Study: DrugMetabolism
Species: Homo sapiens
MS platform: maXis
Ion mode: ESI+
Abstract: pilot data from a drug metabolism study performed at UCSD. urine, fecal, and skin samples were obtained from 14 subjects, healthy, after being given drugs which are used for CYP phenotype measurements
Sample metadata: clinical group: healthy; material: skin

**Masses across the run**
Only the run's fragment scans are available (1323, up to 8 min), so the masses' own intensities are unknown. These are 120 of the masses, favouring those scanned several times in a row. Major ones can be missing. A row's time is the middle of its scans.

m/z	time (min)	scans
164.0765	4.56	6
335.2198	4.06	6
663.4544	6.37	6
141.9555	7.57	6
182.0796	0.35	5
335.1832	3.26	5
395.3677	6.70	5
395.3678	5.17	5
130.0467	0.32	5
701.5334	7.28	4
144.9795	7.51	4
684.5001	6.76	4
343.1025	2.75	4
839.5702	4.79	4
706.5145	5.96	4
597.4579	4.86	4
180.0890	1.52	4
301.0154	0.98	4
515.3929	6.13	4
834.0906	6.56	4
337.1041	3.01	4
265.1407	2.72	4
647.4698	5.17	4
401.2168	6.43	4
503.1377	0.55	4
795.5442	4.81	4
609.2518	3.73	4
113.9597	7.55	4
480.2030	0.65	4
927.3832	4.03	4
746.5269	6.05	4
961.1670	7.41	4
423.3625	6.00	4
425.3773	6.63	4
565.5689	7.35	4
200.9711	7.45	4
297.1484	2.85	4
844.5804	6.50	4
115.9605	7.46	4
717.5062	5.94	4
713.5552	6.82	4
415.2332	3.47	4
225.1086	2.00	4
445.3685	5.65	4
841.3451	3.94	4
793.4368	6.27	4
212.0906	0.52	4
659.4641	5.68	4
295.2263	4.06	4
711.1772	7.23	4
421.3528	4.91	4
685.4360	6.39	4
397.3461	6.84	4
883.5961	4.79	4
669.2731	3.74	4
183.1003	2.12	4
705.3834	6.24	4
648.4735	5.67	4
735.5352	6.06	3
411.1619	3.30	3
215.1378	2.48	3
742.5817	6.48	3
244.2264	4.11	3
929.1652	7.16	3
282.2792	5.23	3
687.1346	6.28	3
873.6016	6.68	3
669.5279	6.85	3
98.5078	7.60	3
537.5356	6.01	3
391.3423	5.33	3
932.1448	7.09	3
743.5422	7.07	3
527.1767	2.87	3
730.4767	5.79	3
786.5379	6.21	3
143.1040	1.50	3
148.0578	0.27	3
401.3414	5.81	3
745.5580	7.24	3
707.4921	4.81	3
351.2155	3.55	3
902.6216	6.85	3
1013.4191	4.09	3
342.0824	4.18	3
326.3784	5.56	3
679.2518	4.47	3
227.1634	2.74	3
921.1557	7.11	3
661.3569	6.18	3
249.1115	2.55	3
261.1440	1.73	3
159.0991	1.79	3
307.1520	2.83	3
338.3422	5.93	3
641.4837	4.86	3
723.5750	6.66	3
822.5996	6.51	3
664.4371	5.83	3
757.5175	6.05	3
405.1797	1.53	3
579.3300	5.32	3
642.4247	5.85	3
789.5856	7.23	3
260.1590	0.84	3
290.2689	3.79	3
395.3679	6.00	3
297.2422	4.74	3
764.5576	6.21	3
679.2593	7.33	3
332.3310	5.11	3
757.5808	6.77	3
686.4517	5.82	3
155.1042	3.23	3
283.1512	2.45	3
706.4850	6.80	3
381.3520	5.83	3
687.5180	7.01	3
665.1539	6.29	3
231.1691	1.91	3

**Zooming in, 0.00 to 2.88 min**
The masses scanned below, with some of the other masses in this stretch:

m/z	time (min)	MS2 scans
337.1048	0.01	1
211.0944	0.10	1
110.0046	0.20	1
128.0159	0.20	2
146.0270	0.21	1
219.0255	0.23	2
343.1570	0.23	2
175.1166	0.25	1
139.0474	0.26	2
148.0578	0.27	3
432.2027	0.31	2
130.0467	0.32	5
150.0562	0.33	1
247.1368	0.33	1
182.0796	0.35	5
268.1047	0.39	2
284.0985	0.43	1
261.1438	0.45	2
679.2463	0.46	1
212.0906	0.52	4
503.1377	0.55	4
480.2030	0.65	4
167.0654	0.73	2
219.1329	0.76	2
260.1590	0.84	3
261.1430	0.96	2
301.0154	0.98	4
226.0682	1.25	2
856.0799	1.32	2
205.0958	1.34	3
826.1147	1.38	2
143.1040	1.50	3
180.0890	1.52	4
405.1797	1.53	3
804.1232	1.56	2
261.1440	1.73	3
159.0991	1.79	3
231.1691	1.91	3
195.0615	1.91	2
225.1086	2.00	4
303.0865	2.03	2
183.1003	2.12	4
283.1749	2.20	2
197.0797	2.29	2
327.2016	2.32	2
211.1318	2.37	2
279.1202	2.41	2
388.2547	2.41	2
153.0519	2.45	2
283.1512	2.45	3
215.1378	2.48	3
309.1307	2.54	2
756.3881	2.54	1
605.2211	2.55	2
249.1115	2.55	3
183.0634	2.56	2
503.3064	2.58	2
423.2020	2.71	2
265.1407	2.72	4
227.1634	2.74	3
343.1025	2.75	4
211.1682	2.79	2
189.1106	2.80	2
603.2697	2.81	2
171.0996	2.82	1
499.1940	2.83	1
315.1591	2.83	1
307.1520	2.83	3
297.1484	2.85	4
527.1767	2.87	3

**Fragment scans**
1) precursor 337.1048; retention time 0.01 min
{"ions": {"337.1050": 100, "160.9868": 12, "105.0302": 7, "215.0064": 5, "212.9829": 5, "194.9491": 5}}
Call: Ion formula probably C18H18NaO5+. This scan alone may not settle the call.

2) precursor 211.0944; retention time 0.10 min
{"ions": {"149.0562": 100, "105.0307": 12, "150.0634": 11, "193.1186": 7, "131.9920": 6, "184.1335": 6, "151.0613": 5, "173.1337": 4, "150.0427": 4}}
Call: The ion is C11H15O4+. This scan alone may not settle the call. Much of the strong signal is not assigned to this ion.

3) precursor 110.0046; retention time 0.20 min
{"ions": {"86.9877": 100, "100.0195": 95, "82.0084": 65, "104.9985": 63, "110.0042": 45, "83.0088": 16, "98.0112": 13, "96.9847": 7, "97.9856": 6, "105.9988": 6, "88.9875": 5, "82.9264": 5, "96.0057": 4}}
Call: Ion formula probably C5H4NS+. This ion alone may not settle the call. Much of the strong signal is not assigned to this ion.

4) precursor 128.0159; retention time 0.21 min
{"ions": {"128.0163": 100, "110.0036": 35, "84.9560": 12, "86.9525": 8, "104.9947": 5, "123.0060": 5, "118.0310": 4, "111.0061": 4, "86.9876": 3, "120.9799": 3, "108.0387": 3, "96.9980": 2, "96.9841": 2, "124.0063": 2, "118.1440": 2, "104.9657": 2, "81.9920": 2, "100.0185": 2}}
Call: The ion is C5H6NOS+. This scan alone may not settle the call.

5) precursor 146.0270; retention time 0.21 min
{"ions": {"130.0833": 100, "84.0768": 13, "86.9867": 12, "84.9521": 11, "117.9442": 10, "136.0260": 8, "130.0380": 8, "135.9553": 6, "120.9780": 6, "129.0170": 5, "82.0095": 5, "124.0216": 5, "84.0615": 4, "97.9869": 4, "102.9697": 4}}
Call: Ion formula probably C5H8NO2S+. This ion alone may not settle the call. Much of the strong signal is not assigned to this ion.

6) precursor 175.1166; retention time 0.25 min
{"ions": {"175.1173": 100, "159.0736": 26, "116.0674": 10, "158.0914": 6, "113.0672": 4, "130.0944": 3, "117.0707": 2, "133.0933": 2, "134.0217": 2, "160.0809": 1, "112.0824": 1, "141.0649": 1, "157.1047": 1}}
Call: The ion is C6H15N4O2+.

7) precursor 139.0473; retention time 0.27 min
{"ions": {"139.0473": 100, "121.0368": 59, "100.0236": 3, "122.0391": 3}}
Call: The ion is C4H8N2NaO2+. This scan alone may not settle the call.
Annotated peaks:
  121.0368 C4H6N2NaO+
  139.0473 C4H8N2NaO2+ (precursor)

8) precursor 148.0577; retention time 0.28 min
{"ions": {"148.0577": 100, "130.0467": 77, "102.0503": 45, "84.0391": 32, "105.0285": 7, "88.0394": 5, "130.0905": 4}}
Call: The ion is C3H11NNaO4+. This ion alone may not settle the call.

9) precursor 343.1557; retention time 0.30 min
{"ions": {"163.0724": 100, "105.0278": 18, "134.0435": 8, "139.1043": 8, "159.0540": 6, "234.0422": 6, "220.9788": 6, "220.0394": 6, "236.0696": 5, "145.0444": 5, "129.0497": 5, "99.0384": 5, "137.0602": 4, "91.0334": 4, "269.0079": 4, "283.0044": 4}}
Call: The ion is C20H23O5+. This scan alone may not settle the call. Much of the strong signal is not assigned to this ion.

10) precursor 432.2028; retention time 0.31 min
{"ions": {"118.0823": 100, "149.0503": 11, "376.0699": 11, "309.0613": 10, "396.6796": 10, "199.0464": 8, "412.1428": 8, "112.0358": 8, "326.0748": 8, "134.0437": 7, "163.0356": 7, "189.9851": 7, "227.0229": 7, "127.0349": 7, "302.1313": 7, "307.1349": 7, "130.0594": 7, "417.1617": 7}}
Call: Ion formula probably C23H30NO7+. This scan alone may not settle the call.

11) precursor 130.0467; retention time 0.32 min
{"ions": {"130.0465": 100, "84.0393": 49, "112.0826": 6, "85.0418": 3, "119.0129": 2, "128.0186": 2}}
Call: The ion is C3H9NNaO3+. This scan alone may not settle the call.

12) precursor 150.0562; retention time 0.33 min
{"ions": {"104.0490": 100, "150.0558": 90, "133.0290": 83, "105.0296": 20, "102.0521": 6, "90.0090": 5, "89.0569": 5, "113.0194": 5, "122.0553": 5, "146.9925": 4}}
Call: Ion formula probably C8H8NO2+. This scan alone may not settle the call.
Annotated peaks:
  104.0490 C7H6N+
  133.0290 C8H5O2+
  150.0558 C8H8NO2+ (precursor)

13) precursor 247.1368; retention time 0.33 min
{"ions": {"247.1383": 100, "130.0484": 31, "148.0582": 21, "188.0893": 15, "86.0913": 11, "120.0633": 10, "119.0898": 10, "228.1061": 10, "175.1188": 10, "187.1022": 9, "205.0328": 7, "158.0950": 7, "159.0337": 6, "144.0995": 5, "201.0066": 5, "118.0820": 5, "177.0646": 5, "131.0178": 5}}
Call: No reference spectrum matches. No formula scored well. Small ions: 120.0633 C4H10NO3+.

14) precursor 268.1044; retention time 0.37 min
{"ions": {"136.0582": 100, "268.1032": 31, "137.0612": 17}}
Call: [M+H]+ of C10H13N5O4; a weak lead is Adenosine, Nc1ncnc2c1ncn2C1OC(CO)C(O)C1O or something close to it. This scan alone may not settle the call.
Chance of each structure for C10H13N5O4 [M+H]+:
  30% Adenosine, Nc1ncnc2c1ncn2C1OC(CO)C(O)C1O
  70% something else

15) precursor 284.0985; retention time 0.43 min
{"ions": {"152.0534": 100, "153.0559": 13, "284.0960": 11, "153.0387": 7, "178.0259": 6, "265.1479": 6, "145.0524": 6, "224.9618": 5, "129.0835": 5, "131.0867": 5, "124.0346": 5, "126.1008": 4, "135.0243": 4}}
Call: [M+H]+ of C10H13N5O5; probably Guanosine, Nc1nc2c(ncn2C2OC(CO)C(O)C2O)c(=O)[nH]1 or a near isomer.
Annotated peaks:
  126.1008 C6H12N3+
  153.0387 C5H5N4O2+
  284.0960 C10H14N5O5+ (precursor)

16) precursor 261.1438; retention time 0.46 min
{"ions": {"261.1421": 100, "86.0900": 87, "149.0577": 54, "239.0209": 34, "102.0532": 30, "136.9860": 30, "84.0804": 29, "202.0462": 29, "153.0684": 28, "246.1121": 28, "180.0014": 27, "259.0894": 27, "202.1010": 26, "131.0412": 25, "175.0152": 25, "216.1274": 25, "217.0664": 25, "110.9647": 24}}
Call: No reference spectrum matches. No formula scored well. Small ions: 102.0532 C4H8NO2+, 84.0804 C5H10N+. Possible markers: 84.0804 (lysine or pipecolate immonium).

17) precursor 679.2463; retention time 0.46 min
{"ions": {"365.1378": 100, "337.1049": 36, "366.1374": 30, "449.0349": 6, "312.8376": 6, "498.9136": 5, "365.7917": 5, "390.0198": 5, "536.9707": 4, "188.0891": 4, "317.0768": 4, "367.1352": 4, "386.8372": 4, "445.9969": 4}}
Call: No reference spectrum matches. No formula scored well.

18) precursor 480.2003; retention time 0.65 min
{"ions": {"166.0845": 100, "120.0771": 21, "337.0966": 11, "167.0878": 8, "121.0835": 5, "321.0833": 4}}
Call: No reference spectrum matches. No formula scored well.

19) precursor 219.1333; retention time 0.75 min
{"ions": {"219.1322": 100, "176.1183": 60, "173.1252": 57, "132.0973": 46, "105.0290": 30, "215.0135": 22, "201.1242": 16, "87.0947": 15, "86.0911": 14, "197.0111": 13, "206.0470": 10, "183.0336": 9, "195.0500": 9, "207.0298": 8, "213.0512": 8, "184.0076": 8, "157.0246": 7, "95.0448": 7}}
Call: The ion is C9H19N2O4+. This scan alone may not settle the call.

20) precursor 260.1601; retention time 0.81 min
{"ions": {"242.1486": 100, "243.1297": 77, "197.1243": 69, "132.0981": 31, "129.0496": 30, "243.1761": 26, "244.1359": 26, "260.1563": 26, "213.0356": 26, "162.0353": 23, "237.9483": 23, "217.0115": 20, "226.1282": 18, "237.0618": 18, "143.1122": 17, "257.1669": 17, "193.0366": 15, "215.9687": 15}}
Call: Ion formula probably C11H22N3O4+. This ion alone may not settle the call. Much of the strong signal is not assigned to this ion.

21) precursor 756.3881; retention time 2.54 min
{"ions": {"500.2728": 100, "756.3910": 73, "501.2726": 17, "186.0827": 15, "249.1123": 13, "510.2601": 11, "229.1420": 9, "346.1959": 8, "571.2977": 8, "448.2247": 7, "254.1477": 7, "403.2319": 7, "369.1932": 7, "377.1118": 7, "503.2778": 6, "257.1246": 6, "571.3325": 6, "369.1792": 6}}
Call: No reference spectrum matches. No formula scored well.

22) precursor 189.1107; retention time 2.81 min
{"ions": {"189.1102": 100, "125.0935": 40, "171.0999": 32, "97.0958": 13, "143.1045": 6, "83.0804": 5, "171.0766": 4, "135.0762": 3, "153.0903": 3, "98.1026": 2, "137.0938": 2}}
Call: [M+H]+ of C9H16O4; best candidate, uncertain: Azelaic acid, O=C(O)CCCCCCCC(=O)O.

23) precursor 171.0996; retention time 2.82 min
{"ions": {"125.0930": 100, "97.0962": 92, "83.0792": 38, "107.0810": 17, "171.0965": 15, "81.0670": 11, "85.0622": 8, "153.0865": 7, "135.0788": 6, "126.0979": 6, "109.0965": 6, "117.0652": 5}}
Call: Appears at about the same time as scan 22, and together they fit one molecule, C9H16O4, as [M+H]+ there and [M+H-H2O]+ here. So this ion is probably C9H15O3+.

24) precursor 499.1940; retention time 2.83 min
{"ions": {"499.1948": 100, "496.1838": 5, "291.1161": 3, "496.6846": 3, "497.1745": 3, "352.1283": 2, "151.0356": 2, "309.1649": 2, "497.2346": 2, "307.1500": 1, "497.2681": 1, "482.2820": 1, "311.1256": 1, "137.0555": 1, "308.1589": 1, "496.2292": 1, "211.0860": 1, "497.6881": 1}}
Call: The ion is C25H32NaO9+. This ion alone may not settle the call.

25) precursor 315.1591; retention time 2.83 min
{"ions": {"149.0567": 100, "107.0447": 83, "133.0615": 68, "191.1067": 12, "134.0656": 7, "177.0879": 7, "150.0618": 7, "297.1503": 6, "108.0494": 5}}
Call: Ion formula probably C19H23O4+. This scan alone may not settle the call. Much of the strong signal is not assigned to this ion.

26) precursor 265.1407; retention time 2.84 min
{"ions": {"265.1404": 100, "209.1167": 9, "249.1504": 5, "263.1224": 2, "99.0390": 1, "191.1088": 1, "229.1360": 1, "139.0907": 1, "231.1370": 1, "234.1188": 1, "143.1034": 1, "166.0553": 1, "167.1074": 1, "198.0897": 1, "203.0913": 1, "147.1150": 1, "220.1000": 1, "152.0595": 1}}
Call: Ion formula probably C15H21O4+. This scan alone may not settle the call.

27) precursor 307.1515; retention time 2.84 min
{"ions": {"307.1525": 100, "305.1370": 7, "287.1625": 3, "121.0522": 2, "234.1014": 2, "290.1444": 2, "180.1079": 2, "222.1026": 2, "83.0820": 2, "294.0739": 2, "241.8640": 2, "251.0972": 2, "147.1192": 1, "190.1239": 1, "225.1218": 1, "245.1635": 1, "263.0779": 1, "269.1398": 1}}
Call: Ion formula probably C15H24NaO5+. This scan alone may not settle the call.

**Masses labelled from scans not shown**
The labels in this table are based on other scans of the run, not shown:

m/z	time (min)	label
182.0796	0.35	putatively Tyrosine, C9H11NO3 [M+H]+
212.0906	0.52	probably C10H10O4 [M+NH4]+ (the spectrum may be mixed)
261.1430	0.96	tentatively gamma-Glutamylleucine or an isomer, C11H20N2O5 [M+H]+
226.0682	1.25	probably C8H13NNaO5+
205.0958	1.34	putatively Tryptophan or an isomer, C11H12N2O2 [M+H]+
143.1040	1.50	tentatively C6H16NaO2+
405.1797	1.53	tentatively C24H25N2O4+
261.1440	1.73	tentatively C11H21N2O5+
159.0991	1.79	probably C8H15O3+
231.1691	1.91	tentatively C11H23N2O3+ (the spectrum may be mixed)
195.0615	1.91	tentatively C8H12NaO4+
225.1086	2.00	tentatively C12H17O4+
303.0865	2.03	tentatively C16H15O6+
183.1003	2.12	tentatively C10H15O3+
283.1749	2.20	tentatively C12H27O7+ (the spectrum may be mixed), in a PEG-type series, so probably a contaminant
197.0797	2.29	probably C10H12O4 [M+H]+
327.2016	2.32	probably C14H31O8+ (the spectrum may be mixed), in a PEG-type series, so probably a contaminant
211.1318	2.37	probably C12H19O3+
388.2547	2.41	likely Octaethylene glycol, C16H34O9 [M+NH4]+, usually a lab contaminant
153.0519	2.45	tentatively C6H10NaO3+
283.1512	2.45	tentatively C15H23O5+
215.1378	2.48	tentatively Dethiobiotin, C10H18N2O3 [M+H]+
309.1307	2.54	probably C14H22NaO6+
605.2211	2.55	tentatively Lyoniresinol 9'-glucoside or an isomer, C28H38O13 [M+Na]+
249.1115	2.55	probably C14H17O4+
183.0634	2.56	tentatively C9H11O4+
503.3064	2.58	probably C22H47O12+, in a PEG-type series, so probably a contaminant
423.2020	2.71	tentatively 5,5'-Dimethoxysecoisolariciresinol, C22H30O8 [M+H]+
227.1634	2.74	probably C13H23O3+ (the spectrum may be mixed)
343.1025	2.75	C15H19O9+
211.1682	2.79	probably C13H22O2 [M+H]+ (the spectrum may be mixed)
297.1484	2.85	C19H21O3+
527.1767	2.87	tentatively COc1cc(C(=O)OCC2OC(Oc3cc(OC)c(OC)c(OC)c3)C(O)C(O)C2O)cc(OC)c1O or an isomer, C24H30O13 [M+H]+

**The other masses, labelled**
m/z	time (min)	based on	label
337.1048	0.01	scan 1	tentatively C18H18NaO5+
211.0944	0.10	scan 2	probably C11H15O4+ (the spectrum may be mixed)
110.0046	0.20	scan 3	tentatively C5H4NS+ (the spectrum may be mixed)
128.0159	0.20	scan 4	probably C5H6NOS+
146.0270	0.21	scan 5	tentatively C5H8NO2S+ (the spectrum may be mixed)
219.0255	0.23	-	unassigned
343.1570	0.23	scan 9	probably C20H23O5+ (the spectrum may be mixed)
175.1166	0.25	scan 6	probably C6H15N4O2+
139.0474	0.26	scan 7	probably C4H8N2NaO2+
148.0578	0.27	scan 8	probably C3H11NNaO4+
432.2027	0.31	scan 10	tentatively C23H30NO7+
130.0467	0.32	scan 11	probably C3H9NNaO3+
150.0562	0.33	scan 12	tentatively C8H8NO2+
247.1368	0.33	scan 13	unassigned
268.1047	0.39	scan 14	tentatively Adenosine or an isomer, C10H13N5O4 [M+H]+
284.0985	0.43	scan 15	likely Guanosine or an isomer, C10H13N5O5 [M+H]+
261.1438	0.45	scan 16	unassigned
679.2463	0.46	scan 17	unassigned
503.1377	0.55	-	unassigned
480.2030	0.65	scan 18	unassigned
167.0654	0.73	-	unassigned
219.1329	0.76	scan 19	probably C9H19N2O4+
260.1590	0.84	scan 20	tentatively C11H22N3O4+ (the spectrum may be mixed)
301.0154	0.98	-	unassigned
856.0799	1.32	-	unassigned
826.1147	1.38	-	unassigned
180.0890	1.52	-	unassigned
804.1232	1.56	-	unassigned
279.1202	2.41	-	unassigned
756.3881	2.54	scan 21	unassigned
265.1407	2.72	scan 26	tentatively C15H21O4+
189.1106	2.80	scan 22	tentatively Azelaic acid, C9H16O4 [M+H]+
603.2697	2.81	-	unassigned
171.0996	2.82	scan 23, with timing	probably [M+H-H2O]+ of the molecule that gives 189.1106 (tentatively Azelaic acid)
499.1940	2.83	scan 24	probably C25H32NaO9+
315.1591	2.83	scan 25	tentatively C19H23O4+ (the spectrum may be mixed)
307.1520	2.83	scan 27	tentatively C15H24NaO5+

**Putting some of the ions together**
- At 2.80 min, 2 masses probably come from one molecule, tentatively Azelaic acid (C9H16O4): 189.1106 [M+H]+ and 171.0996 [M+H-H2O]+.